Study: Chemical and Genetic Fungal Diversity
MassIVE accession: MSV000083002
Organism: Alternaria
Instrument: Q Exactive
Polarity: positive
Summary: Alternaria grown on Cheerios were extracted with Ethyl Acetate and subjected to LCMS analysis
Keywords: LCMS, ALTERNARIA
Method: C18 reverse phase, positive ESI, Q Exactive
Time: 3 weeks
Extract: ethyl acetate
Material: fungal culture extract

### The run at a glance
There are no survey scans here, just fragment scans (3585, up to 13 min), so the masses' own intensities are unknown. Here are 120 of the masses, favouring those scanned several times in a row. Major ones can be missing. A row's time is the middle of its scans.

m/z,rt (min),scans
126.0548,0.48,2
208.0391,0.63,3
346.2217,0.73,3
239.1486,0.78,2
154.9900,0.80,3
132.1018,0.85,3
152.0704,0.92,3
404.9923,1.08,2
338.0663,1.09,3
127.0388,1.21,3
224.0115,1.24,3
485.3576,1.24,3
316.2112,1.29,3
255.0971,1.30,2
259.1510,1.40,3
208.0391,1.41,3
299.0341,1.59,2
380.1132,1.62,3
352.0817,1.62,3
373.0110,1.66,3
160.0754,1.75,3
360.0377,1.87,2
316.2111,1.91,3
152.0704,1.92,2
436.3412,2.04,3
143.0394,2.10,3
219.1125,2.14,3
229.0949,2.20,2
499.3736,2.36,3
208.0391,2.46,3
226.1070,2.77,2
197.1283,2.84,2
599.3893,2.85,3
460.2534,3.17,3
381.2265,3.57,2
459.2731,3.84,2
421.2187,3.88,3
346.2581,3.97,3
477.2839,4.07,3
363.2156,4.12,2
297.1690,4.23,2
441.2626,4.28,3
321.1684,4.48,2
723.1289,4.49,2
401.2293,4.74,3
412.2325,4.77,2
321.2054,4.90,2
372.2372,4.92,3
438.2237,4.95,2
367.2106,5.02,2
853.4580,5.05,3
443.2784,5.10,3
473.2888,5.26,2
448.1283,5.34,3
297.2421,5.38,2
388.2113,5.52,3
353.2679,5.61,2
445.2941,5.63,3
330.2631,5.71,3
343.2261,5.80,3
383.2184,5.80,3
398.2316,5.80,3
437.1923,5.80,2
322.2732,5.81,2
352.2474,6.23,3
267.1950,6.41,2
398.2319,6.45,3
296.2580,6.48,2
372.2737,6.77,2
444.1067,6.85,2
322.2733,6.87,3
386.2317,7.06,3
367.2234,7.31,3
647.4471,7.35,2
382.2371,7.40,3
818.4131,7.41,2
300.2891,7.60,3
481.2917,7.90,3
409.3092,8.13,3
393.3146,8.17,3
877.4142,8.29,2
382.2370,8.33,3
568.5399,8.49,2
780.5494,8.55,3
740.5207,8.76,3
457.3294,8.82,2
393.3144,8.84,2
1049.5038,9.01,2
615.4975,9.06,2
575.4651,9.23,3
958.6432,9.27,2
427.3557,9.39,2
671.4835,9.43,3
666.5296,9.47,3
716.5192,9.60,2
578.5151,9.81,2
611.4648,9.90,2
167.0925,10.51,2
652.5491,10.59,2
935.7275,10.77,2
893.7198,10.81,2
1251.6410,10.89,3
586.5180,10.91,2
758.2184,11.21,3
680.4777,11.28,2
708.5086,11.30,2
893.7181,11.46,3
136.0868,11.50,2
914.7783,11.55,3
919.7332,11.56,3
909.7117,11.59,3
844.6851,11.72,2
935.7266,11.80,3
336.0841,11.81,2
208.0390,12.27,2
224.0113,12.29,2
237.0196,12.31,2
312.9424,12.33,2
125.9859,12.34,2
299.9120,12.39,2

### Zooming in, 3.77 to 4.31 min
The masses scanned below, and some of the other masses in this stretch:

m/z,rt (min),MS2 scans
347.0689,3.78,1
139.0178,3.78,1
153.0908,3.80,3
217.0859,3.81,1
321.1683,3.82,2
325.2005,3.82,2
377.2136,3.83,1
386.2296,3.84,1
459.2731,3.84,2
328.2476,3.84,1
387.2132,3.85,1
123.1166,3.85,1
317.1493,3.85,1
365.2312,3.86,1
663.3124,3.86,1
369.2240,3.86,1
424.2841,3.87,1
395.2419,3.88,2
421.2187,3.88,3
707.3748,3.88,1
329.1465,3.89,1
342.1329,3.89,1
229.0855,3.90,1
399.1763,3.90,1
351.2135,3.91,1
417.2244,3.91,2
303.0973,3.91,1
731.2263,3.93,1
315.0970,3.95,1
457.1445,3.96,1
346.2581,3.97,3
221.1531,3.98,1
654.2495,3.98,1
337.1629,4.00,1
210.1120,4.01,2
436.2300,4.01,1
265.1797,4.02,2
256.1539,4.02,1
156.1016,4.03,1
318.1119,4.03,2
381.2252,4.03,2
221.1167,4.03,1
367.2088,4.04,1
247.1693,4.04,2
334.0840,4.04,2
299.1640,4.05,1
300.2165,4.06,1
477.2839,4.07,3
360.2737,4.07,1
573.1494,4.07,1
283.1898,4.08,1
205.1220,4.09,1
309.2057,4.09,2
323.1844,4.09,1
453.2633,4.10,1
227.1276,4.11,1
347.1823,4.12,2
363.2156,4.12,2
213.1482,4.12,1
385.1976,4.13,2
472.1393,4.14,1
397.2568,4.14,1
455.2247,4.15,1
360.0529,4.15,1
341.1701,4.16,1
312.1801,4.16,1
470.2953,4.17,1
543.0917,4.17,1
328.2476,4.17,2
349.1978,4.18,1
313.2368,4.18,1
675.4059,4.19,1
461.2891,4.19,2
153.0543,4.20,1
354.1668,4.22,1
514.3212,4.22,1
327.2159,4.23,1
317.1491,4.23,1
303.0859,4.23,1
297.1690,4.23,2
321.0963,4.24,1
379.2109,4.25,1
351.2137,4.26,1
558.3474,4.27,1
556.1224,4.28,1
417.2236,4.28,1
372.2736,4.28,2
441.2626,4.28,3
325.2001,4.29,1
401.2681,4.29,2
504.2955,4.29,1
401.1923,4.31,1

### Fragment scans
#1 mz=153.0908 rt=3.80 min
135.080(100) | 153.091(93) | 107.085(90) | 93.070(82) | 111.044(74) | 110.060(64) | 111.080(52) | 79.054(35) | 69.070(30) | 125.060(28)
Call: The ion is C9H13O2+. May be an in-source fragment.
Peaks: 153.091 = C9H13O2+ (precursor); 135.080 = C9H11O+ (H2O lost); 125.060 = C7H9O2+ (C2H4 lost); 111.080 = C7H11O+ (C2H2O lost); 111.044 = C6H7O2+ (C3H6 lost); 107.085 = C8H11+ (CH2O2 lost); 93.070 = C7H9+ (C2H4O2 lost); 79.054 = C6H7+ (C3H6O2 lost); 69.070 = C5H9+ (C4H4O2 lost)

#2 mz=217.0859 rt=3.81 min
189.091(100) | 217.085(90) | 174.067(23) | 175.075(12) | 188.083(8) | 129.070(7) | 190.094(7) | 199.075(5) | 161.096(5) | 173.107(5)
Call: The ion is C13H13O3+.
Peaks: 217.085 = C13H13O3+ (precursor); 199.075 = C13H11O2+ (H2O lost); 189.091 = C12H13O2+ (CO lost); 175.075 = C11H11O2+ (C2H2O lost); 174.067 = C11H10O2+•; 161.096 = C11H13O+ (C2O2 lost); 129.070 = C10H9+ (C3H4O3 lost)

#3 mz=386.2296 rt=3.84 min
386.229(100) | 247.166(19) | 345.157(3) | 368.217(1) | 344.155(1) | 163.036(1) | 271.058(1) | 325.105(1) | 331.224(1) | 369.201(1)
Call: The ion is C21H33NNaO4+. Another ion of the same compound would help confirm this.
Peaks: 386.229 = C21H33NNaO4+ (precursor); 247.166 = C14H24NaO2+ (C7H9NO2 lost); 163.036 = C7H8NaO3+

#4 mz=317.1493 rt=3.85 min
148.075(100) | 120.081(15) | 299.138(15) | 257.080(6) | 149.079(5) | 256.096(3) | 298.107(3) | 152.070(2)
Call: Tentative composition C17H21N2O4+.
Peaks: 299.138 = C17H19N2O3+ (H2O lost); 257.080 = C15H13O4+ (C2H8N2 lost); 148.075 = C9H10NO+ (C8H11NO3 lost); 120.081 = C8H10N+ (C9H11NO4 lost)

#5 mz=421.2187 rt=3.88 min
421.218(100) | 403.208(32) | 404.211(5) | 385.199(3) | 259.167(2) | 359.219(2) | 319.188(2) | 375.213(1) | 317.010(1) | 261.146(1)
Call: C21H34NaO7+; most likely C21H34O7 as [M+Na]+. No structure assigned.
Peaks: 421.218 = C21H34NaO7+ (precursor); 403.208 = C21H32NaO6+ (H2O lost); 375.213 = C20H32NaO5+ (CH2O2 lost); 359.219 = C20H32NaO4+ (CH2O3 lost); 319.188 = C17H28NaO4+ (C4H6O3 lost); 261.146 = C14H22NaO3+ (C7H12O4 lost); 259.167 = C15H24NaO2+ (C6H10O5 lost)

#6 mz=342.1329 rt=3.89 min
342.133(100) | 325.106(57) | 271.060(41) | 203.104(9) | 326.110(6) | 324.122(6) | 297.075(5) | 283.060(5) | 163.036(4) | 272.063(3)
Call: The ion is C19H20NO5+.
Peaks: 342.133 = C19H20NO5+ (precursor); 325.106 = C19H17O5+ (NH3 lost); 324.122 = C19H18NO4+ (H2O lost); 297.075 = C17H13O5+ (C2H7N lost); 283.060 = C16H11O5+ (C3H9N lost); 271.060 = C15H11O5+ (C4H9N lost)

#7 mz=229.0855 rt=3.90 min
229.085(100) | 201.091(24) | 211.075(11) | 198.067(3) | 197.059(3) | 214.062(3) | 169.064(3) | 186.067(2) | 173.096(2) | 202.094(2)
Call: The ion is C14H13O3+.
Peaks: 229.085 = C14H13O3+ (precursor); 214.062 = C13H10O3+•; 211.075 = C14H11O2+ (H2O lost); 201.091 = C13H13O2+ (CO lost); 198.067 = C13H10O2+•; 197.059 = C13H9O2+ (CH4O lost); 173.096 = C12H13O+ (C2O2 lost); 169.064 = C12H9O+ (C2H4O2 lost)

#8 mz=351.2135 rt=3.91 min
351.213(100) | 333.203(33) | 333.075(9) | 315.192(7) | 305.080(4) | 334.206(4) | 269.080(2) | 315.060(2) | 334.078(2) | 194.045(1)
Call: C18H32NaO5+; most likely C18H32O5 as [M+Na]+. No structure assigned.
Peaks: 351.213 = C18H32NaO5+ (precursor); 333.203 = C18H30NaO4+ (H2O lost)

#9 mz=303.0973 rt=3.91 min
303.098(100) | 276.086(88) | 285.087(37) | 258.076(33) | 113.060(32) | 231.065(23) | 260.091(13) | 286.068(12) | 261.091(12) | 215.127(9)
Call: Tentative composition C15H15N2O5+.
Peaks: 303.098 = C15H15N2O5+ (precursor); 285.087 = C15H13N2O4+ (H2O lost); 276.086 = C14H14NO5+ (HCN lost); 260.091 = C14H14NO4+ (HNCO lost); 258.076 = C14H12NO4+ (CH3NO lost); 231.065 = C13H11O4+ (C2H4N2O lost); 113.060 = C6H9O2+ (C9H6N2O3 lost)

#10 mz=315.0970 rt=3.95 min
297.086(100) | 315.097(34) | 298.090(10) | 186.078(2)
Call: Tentative composition C16H15N2O5+.
Peaks: 315.097 = C16H15N2O5+ (precursor); 297.086 = C16H13N2O4+ (H2O lost)

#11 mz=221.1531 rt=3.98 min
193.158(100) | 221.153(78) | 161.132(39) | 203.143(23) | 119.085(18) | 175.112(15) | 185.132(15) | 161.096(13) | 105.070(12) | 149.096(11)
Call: The ion is C14H21O2+.
Peaks: 221.153 = C14H21O2+ (precursor); 203.143 = C14H19O+ (H2O lost); 193.158 = C13H21O+ (CO lost); 185.132 = C14H17+ (2 H2O lost); 175.112 = C12H15O+ (C2H6O lost); 161.132 = C12H17+ (C2H4O2 lost); 161.096 = C11H13O+ (C3H8O lost); 149.096 = C10H13O+ (C4H8O lost); 119.085 = C9H11+ (C5H10O2 lost); 105.070 = C8H9+ (C6H12O2 lost)

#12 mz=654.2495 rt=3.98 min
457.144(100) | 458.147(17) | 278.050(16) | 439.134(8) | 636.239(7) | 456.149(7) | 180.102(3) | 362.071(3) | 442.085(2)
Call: Formula C28H34F3N7O8 ([M+H]+), rings plus double bonds: 14. No structure assigned.
Peaks: 636.239 = C28H33F3N7O7+ (H2O lost); 456.149 = C19H21F3N5O5+ (C9H14N2O3 lost); 278.050 = C8H7F3N5O3+

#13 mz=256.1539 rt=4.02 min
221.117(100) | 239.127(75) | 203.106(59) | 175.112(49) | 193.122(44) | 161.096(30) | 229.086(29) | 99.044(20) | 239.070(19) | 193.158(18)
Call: C13H22NO4+; most likely C13H18O4 as [M+NH4]+. No structure assigned.
Peaks: 239.127 = C13H19O4+ (NH3 lost); 221.117 = C13H17O3+ (H2O + NH3 lost); 203.106 = C13H15O2+ (2 H2O + NH3 lost); 193.122 = C12H17O2+ (CH5NO2 lost); 175.112 = C12H15O+; 161.096 = C11H13O+; 99.044 = C5H7O2+ (C8H15NO2 lost)
Candidates for C13H18O4 [M+NH4]+, with the chance of each: CC12CCC(O)(CC=CC3CC(=O)OC3C1)O2, p=6%; CC12CCC(=O)C(CCC(=O)O)C1CCC2=O, p=5%; other, p=89%

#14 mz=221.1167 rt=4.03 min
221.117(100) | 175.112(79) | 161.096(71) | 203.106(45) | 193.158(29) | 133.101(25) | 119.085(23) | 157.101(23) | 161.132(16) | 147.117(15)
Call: Comes out with scan 13, and the two masses fit one molecule, C13H18O4, as [M+NH4]+ there and [M+H-H2O]+ here. So this ion is probably C13H17O3+.
Peaks: 221.117 = C13H17O3+ (precursor); 203.106 = C13H15O2+ (H2O lost); 175.112 = C12H15O+ (CH2O2 lost); 161.096 = C11H13O+ (C2H4O2 lost); 157.101 = C12H13+ (CH2O2 + H2O lost); 147.117 = C11H15+ (C2H2O3 lost); 133.101 = C10H13+ (C3H4O3 lost); 119.085 = C9H11+ (C4H6O3 lost)

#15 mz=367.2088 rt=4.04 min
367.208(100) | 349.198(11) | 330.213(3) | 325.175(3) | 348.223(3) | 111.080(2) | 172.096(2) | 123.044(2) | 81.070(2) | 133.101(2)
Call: Tentative composition C18H32NaO6+.
Peaks: 367.208 = C18H32NaO6+ (precursor); 349.198 = C18H30NaO5+ (H2O lost); 133.101 = C10H13+; 123.044 = C7H7O2+; 111.080 = C7H11O+; 81.070 = C6H9+

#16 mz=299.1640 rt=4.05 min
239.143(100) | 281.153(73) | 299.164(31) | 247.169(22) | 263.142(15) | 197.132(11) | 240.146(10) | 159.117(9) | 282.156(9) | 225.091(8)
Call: The ion is C19H23O3+.
Peaks: 299.164 = C19H23O3+ (precursor); 281.153 = C19H21O2+ (H2O lost); 263.142 = C19H19O+ (2 H2O lost); 239.143 = C17H19O+ (C2H4O2 lost); 225.091 = C15H13O2+ (C4H10O lost); 197.132 = C15H17+ (C4H6O3 lost); 159.117 = C12H15+ (C7H8O3 lost)

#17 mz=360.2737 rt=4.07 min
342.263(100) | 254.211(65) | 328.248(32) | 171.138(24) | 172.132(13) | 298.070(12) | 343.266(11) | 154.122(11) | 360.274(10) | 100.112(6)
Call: C19H38NO5+; most likely C19H37NO5 as [M+H]+. No structure assigned.
Peaks: 360.274 = C19H38NO5+ (precursor); 342.263 = C19H36NO4+ (H2O lost); 328.248 = C18H34NO4+ (CH4O lost); 254.211 = C15H28NO2+ (C4H10O3 lost); 172.132 = C9H18NO2+ (C10H20O3 lost); 171.138 = C10H19O2+ (C9H19NO3 lost); 154.122 = C9H16NO+; 100.112 = C6H14N+

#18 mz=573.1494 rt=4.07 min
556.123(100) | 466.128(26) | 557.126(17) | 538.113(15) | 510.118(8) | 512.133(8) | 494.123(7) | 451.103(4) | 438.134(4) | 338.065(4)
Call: C30H25N2O10+; most likely C30H21NO10 as [M+NH4]+. No structure assigned.
Peaks: 556.123 = C30H22NO10+ (NH3 lost); 538.113 = C30H20NO9+ (H2O + NH3 lost); 512.133 = C29H22NO8+ (CH3NO2 lost); 510.118 = C29H20NO8+ (CH5NO2 lost); 494.123 = C29H20NO7+ (CH5NO3 lost); 466.128 = C28H20NO6+ (C2H5NO4 lost); 438.134 = C27H20NO5+ (C3H5NO5 lost)

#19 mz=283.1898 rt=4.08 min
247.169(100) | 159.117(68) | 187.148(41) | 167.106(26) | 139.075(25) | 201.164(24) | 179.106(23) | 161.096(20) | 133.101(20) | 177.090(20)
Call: C16H27O4+; most likely C16H26O4 as [M+H]+. No structure assigned.
Peaks: 247.169 = C16H23O2+ (2 H2O lost); 201.164 = C15H21+; 187.148 = C14H19+; 179.106 = C11H15O2+ (C5H12O2 lost); 167.106 = C10H15O2+ (C6H12O2 lost); 139.075 = C8H11O2+ (C8H16O2 lost); 133.101 = C10H13+ (C6H14O4 lost)

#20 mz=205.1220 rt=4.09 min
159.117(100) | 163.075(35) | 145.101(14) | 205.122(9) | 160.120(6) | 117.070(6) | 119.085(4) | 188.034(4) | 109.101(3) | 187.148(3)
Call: The ion is C13H17O2+.
Peaks: 205.122 = C13H17O2+ (precursor); 163.075 = C10H11O2+ (C3H6 lost); 159.117 = C12H15+ (CH2O2 lost); 145.101 = C11H13+ (C2H4O2 lost); 117.070 = C9H9+ (C4H8O2 lost)

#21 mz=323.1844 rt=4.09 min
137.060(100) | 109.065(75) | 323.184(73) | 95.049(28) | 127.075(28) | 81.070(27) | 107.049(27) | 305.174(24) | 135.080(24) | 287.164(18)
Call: The ion is C18H27O5+.
Peaks: 323.184 = C18H27O5+ (precursor); 305.174 = C18H25O4+ (H2O lost); 287.164 = C18H23O3+ (2 H2O lost); 137.060 = C8H9O2+ (C10H18O3 lost); 135.080 = C9H11O+ (C9H16O4 lost); 127.075 = C7H11O2+ (C11H16O3 lost); 109.065 = C7H9O+; 107.049 = C7H7O+; 95.049 = C6H7O+; 81.070 = C6H9+

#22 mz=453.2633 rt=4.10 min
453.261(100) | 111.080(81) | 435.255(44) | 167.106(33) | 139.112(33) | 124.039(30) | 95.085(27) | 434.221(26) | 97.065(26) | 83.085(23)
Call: The ion is C28H37O5+. A better scan would help confirm this.
Peaks: 453.261 = C28H37O5+ (precursor); 167.106 = C10H15O2+; 139.112 = C9H15O+; 111.080 = C7H11O+; 97.065 = C6H9O+; 95.085 = C7H11+; 83.085 = C6H11+

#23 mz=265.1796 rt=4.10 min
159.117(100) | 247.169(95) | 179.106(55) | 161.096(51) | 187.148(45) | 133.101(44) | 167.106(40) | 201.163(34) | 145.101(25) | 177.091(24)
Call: Elutes with scan 19, and the two masses fit one molecule, C16H26O4, as [M+H]+ there and [M+H-H2O]+ here. The ion is then C16H25O3+.
Peaks: 247.169 = C16H23O2+ (H2O lost); 201.163 = C15H21+ (CH2O2 + H2O lost); 187.148 = C14H19+ (C2H6O3 lost); 179.106 = C11H15O2+ (C5H10O lost); 177.091 = C11H13O2+ (C5H12O lost); 167.106 = C10H15O2+ (C6H10O lost); 161.096 = C11H13O+ (C5H12O2 lost); 159.117 = C12H15+ (C4H10O3 lost); 145.101 = C11H13+ (C5H12O3 lost); 133.101 = C10H13+ (C6H12O3 lost)

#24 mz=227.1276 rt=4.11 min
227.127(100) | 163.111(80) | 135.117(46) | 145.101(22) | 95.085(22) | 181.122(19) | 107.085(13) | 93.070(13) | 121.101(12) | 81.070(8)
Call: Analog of Dodecanedioic acid (O=C(O)CCCCCCCCCCC(=O)O); mass difference -4.0313, -H4. Likely C12H18O4, observed as [M+H]+. The scaffold is a hypothesis.
Peaks: 227.127 = C12H19O4+ (precursor); 181.122 = C11H17O2+ (CH2O2 lost); 163.111 = C11H15O+ (CH2O2 + H2O lost); 145.101 = C11H13+; 135.117 = C10H15+ (C2H4O4 lost); 107.085 = C8H11+ (C4H8O4 lost); 95.085 = C7H11+ (C5H8O4 lost); 93.070 = C7H9+ (C5H10O4 lost); 81.070 = C6H9+ (C6H10O4 lost)

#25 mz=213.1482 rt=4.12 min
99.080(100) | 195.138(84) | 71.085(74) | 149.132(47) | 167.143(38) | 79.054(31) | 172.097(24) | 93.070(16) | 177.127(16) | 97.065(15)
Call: C12H21O3+; most likely C12H20O3 as [M+H]+. No structure assigned.
Peaks: 195.138 = C12H19O2+ (H2O lost); 177.127 = C12H17O+ (2 H2O lost); 167.143 = C11H19O+ (CH2O2 lost); 149.132 = C11H17+ (CH2O2 + H2O lost); 99.080 = C6H11O+ (C6H10O2 lost); 97.065 = C6H9O+ (C6H12O2 lost); 93.070 = C7H9+ (C5H12O3 lost); 79.054 = C6H7+ (C6H14O3 lost); 71.085 = C5H11+ (C7H10O3 lost)

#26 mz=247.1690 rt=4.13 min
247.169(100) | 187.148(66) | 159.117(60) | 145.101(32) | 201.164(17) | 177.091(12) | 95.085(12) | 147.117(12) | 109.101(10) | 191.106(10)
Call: Elutes with scan 19, and the two masses fit one molecule, C16H26O4, as [M+H]+ there and [M+H-2H2O]+ here. That would make the ion C16H23O2+.
Peaks: 247.169 = C16H23O2+ (precursor); 201.164 = C15H21+ (CH2O2 lost); 191.106 = C12H15O2+ (C4H8 lost); 187.148 = C14H19+ (C2H4O2 lost); 177.091 = C11H13O2+ (C5H10 lost); 159.117 = C12H15+ (C4H8O2 lost); 147.117 = C11H15+ (C5H8O2 lost); 145.101 = C11H13+ (C5H10O2 lost); 109.101 = C8H13+ (C8H10O2 lost); 95.085 = C7H11+ (C9H12O2 lost)

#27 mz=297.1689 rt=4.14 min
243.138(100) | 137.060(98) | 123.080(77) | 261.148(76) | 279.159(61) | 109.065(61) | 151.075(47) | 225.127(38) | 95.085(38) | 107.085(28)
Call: The ion is C16H25O5+.
Peaks: 279.159 = C16H23O4+ (H2O lost); 261.148 = C16H21O3+ (2 H2O lost); 243.138 = C16H19O2+ (3 H2O lost); 225.127 = C16H17O+; 151.075 = C9H11O2+ (C7H14O3 lost); 137.060 = C8H9O2+ (C8H16O3 lost); 123.080 = C8H11O+ (C8H14O4 lost); 109.065 = C7H9O+ (C9H16O4 lost); 107.085 = C8H11+ (C8H14O5 lost); 95.085 = C7H11+

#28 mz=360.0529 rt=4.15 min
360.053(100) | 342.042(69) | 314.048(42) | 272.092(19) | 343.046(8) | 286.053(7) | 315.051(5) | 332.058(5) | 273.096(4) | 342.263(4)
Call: C17H14NO6S+; most likely C17H13NO6S as [M+H]+. No structure assigned.
Peaks: 360.053 = C17H14NO6S+ (precursor); 342.042 = C17H12NO5S+ (H2O lost); 332.058 = C16H14NO5S+ (CO lost); 314.048 = C16H12NO4S+ (CH2O2 lost); 286.053 = C15H12NO3S+ (C2H2O3 lost); 272.092 = C15H14NO4+ (C2O2S lost)

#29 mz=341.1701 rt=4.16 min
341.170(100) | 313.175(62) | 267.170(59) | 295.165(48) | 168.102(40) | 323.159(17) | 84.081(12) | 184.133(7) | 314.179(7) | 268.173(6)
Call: C16H25N2O6+; most likely C16H24N2O6 as [M+H]+. No structure assigned.
Peaks: 341.170 = C16H25N2O6+ (precursor); 323.159 = C16H23N2O5+ (H2O lost); 313.175 = C15H25N2O5+ (CO lost); 295.165 = C15H23N2O4+ (CH2O2 lost); 267.170 = C14H23N2O3+ (C2H2O3 lost); 184.133 = C10H18NO2+ (C6H7NO4 lost); 168.102 = C9H14NO2+ (C7H11NO4 lost); 84.081 = C5H10N+

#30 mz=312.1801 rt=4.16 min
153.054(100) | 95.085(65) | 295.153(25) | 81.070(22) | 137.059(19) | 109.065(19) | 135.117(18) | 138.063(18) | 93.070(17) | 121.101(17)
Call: C16H26NO5+; most likely C16H22O5 as [M+NH4]+. No structure assigned.
Peaks: 295.153 = C16H23O5+ (NH3 lost); 153.054 = C8H9O3+ (C8H17NO2 lost); 137.059 = C8H9O2+ (C8H17NO3 lost); 135.117 = C10H15+ (C6H11NO5 lost); 109.065 = C7H9O+; 95.085 = C7H11+; 93.070 = C7H9+; 81.070 = C6H9+

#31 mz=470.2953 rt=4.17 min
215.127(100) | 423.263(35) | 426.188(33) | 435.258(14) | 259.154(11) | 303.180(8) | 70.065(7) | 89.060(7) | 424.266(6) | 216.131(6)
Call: C21H44NO10+; most likely C21H40O10 as [M+NH4]+. No structure assigned. A better scan would help confirm this.
Peaks: 435.258 = C21H39O9+ (H2O + NH3 lost); 215.127 = C11H19O4+; 89.060 = C4H9O2+
Candidates for C21H40O10 [M+NH4]+, with the chance of each: O=C(O)CCCCCCCC(=O)OCCOCCOCCOCCOCCOCCO (in silico), p=19%; other, p=81%

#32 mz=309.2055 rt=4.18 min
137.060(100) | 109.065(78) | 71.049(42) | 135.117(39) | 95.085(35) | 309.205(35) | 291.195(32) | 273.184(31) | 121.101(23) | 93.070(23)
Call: The ion is C18H29O4+.
Peaks: 309.205 = C18H29O4+ (precursor); 291.195 = C18H27O3+ (H2O lost); 273.184 = C18H25O2+ (2 H2O lost); 137.060 = C8H9O2+ (C10H20O2 lost); 135.117 = C10H15+ (C8H14O4 lost); 109.065 = C7H9O+; 95.085 = C7H11+; 93.070 = C7H9+; 71.049 = C4H7O+

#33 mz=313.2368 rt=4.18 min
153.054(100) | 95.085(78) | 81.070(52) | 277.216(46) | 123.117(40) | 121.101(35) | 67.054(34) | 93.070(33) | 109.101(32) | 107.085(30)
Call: C18H33O4+; most likely C18H32O4 as [M+H]+. No structure assigned.
Peaks: 277.216 = C18H29O2+ (2 H2O lost); 153.054 = C8H9O3+; 123.117 = C9H15+ (C9H18O4 lost); 109.101 = C8H13+; 107.085 = C8H11+; 95.085 = C7H11+; 93.070 = C7H9+; 81.070 = C6H9+; 67.054 = C5H7+

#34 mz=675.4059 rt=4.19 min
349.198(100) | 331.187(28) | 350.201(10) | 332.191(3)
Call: Tentative composition C36H60NaO10+.
Peaks: 349.198 = C18H30NaO5+; 331.187 = C18H28NaO4+

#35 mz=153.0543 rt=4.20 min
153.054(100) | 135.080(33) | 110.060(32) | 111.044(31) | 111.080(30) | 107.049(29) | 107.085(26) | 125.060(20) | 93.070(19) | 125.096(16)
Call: The ion is C8H9O3+.
Peaks: 153.054 = C8H9O3+ (precursor); 125.060 = C7H9O2+ (CO lost); 111.044 = C6H7O2+ (C2H2O lost); 107.049 = C7H7O+ (CH2O2 lost)

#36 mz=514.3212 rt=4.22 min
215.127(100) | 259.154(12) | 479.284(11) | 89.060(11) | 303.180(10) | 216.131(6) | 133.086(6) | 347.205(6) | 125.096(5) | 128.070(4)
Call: C23H48NO11+; most likely C23H44O11 as [M+NH4]+. No structure assigned.
Peaks: 479.284 = C23H43O10+ (H2O + NH3 lost); 259.154 = C13H23O5+; 215.127 = C11H19O4+; 133.086 = C6H13O3+; 125.096 = C8H13O+; 89.060 = C4H9O2+
Candidates for C23H44O11 [M+NH4]+, with the chance of each: O=C(O)CCCCCCCC(=O)OCCOCCOCCOCCOCCOCCOCCO (in silico), p=15%; O=C(CCCCCCCC(=O)OCCOCCOCCOCCO)OCCOCCOCCO (in silico), p=7%; other, p=78%

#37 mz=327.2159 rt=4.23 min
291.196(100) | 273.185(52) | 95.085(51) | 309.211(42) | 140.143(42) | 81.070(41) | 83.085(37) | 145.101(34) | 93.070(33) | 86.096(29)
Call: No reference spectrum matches. Formula: undetermined. Precursor loses 2 H2O to 291.196, 3 H2O to 273.185. Small ions: 140.143 C9H18N+, 95.085 C7H11+, 93.070 C7H9+, 86.096 C5H12N+, 83.085 C6H11+, 81.070 C6H9+. Commonly read as 86.096 (leucine or isoleucine immonium), though other structures fit.

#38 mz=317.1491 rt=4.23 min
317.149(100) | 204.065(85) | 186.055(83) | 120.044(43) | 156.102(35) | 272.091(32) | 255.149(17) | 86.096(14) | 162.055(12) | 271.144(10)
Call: C17H21N2O4+; most likely C17H20N2O4 as [M+H]+. No structure assigned.
Peaks: 317.149 = C17H21N2O4+ (precursor); 272.091 = C15H14NO4+ (C2H7N lost); 271.144 = C16H19N2O2+ (CH2O2 lost); 255.149 = C16H19N2O+ (CH2O3 lost); 204.065 = C11H10NO3+ (C6H11NO lost); 186.055 = C11H8NO2+ (C6H13NO2 lost); 162.055 = C9H8NO2+ (C8H13NO2 lost); 156.102 = C8H14NO2+ (C9H7NO2 lost); 120.044 = C7H6NO+ (C10H15NO3 lost); 86.096 = C5H12N+

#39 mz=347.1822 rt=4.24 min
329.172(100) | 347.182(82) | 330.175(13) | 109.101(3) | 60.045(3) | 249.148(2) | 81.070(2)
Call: C18H28NaO5+; most likely C18H28O5 as [M+Na]+. No structure assigned.
Peaks: 347.182 = C18H28NaO5+ (precursor); 329.172 = C18H26NaO4+ (H2O lost)
Candidates for C18H28O5 [M+Na]+, with the chance of each: Hymeglusin, CC(=CC(=O)O)C=C(C)CC(C)CCCCC1OC(=O)C1CO, p=24%; CCC1C(=O)CC(O)C1C=CC(O)CC=CCCCCC(=O)O, p=7%; CCC(O)C=CC1C(O)CC(=O)C1CC=CCCCCC(=O)O, p=4%; CCC=CCC1C(O)CC(=O)C1C=CC(O)CCCCC(=O)O, p=4%; other, p=61%

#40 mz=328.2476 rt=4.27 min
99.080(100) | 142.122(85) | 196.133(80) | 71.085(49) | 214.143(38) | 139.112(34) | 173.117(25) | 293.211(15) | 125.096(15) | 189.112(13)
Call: The ion is C18H34NO4+.
Peaks: 293.211 = C18H29O3+ (H2O + NH3 lost); 214.143 = C11H20NO3+ (C7H14O lost); 196.133 = C11H18NO2+ (C7H16O2 lost); 189.112 = C9H17O4+ (C9H17N lost); 173.117 = C9H17O3+ (C9H17NO lost); 142.122 = C8H16NO+ (C10H18O3 lost); 139.112 = C9H15O+ (C9H19NO3 lost); 125.096 = C8H13O+; 99.080 = C6H11O+; 71.085 = C5H11+

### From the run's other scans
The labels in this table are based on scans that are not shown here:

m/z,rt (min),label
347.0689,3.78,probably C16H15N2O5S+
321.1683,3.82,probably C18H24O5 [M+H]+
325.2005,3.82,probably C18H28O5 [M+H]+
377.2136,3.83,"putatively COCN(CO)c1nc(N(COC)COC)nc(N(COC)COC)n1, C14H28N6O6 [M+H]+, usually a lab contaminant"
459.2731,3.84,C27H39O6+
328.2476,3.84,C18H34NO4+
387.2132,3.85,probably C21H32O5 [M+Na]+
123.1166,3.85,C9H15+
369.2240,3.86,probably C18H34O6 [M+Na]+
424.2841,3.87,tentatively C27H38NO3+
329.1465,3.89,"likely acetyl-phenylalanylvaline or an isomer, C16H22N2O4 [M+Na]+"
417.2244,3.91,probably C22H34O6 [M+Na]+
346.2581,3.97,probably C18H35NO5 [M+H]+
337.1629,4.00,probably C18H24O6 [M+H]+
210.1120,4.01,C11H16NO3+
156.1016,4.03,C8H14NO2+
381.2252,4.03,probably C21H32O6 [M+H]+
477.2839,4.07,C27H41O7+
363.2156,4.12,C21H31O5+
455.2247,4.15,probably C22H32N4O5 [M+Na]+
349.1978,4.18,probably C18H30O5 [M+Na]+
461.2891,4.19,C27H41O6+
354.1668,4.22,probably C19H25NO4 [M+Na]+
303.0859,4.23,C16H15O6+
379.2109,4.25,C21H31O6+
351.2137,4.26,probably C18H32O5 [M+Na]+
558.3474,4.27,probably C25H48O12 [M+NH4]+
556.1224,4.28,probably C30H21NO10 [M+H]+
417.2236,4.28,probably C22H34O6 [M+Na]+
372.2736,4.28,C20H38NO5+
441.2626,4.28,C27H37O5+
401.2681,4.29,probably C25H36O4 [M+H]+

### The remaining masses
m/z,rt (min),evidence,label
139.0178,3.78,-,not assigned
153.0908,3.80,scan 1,C9H13O2+
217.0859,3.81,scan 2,C13H13O3+
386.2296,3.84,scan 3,probably C21H33NNaO4+
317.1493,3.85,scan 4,tentatively C17H21N2O4+
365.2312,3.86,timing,probably [M+H]+ of the molecule that gives 387.2132 (C21H32O5)
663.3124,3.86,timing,probably [2M+Na]+ of the molecule that gives 321.1683 (C18H24O5)
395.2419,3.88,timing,probably [M+H]+ of the molecule that gives 417.2244 (C22H34O6)
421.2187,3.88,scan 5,probably C21H34O7 [M+Na]+
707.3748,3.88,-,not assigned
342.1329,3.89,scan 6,C19H20NO5+
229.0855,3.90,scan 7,C14H13O3+
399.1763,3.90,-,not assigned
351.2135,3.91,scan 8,probably C18H32O5 [M+Na]+
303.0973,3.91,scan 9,tentatively C15H15N2O5+
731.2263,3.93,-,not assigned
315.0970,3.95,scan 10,tentatively C16H15N2O5+
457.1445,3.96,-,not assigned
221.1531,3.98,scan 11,C14H21O2+
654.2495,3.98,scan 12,probably C28H34F3N7O8 [M+H]+
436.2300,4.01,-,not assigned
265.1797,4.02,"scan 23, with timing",probably [M+H-H2O]+ of the molecule that gives 283.1898 (C16H26O4)
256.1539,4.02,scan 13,probably C13H18O4 [M+NH4]+
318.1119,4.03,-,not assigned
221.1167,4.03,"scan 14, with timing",probably [M+H-H2O]+ of the molecule that gives 256.1539 (C13H18O4)
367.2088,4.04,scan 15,tentatively C18H32NaO6+
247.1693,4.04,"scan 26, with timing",probably [M+H-2H2O]+ of the molecule that gives 283.1898 (C16H26O4)
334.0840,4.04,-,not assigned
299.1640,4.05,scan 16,C19H23O3+
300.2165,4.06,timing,probably [M+NH4]+ of the molecule that gives 283.1898 (C16H26O4)
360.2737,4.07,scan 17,probably C19H37NO5 [M+H]+
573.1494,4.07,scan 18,probably C30H21NO10 [M+NH4]+
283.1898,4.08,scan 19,probably C16H26O4 [M+H]+
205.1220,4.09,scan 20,C13H17O2+
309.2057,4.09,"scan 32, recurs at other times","C18H29O4+ (perhaps background, or a peak's tail)"
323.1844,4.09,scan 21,C18H27O5+
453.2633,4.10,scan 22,probably C28H37O5+
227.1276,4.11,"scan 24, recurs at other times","probably C12H18O4 [M+H]+ (perhaps background, or a peak's tail)"
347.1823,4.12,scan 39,probably C18H28O5 [M+Na]+
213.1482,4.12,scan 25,probably C12H20O3 [M+H]+
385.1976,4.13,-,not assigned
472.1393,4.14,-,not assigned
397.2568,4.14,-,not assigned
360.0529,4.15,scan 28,probably C17H13NO6S [M+H]+
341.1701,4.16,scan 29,probably C16H24N2O6 [M+H]+
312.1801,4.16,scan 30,probably C16H22O5 [M+NH4]+
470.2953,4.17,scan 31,probably C21H40O10 [M+NH4]+
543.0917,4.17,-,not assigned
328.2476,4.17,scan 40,C18H34NO4+
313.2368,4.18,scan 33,probably C18H32O4 [M+H]+
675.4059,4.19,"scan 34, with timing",probably [2M+Na]+ of the molecule that gives 349.1978 (C18H30O5)
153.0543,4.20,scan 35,C8H9O3+
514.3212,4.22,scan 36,probably C23H44O11 [M+NH4]+
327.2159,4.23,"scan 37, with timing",probably [M+H]+ of the molecule that gives 349.1978 (C18H30O5)
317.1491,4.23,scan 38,probably C17H20N2O4 [M+H]+
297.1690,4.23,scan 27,C16H25O5+
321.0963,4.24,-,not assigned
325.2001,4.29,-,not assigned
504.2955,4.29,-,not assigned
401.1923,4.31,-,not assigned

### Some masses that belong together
- At 3.82 min, 2 masses probably come from one molecule, C18H24O5: 321.1683 [M+H]+ and 663.3124 [2M+Na]+.
- At 3.85 min, 2 masses probably come from one molecule, C21H32O5: 387.2132 [M+Na]+ and 365.2312 [M+H]+.
- At 3.91 min, 2 masses probably come from one molecule, C22H34O6: 417.2244 [M+Na]+ and 395.2419 [M+H]+.
- At 4.02 min, 2 masses probably come from one molecule, C13H18O4: 256.1539 [M+NH4]+ and 221.1167 [M+H-H2O]+.
- At 4.08 min, 4 masses probably come from one molecule, C16H26O4: 283.1898 [M+H]+, 300.2165 [M+NH4]+, 265.1797 [M+H-H2O]+ and 247.1693 [M+H-2H2O]+.
- At 4.18 min, 3 masses probably come from one molecule, C18H30O5: 349.1978 [M+Na]+, 327.2159 [M+H]+ and 675.4059 [2M+Na]+.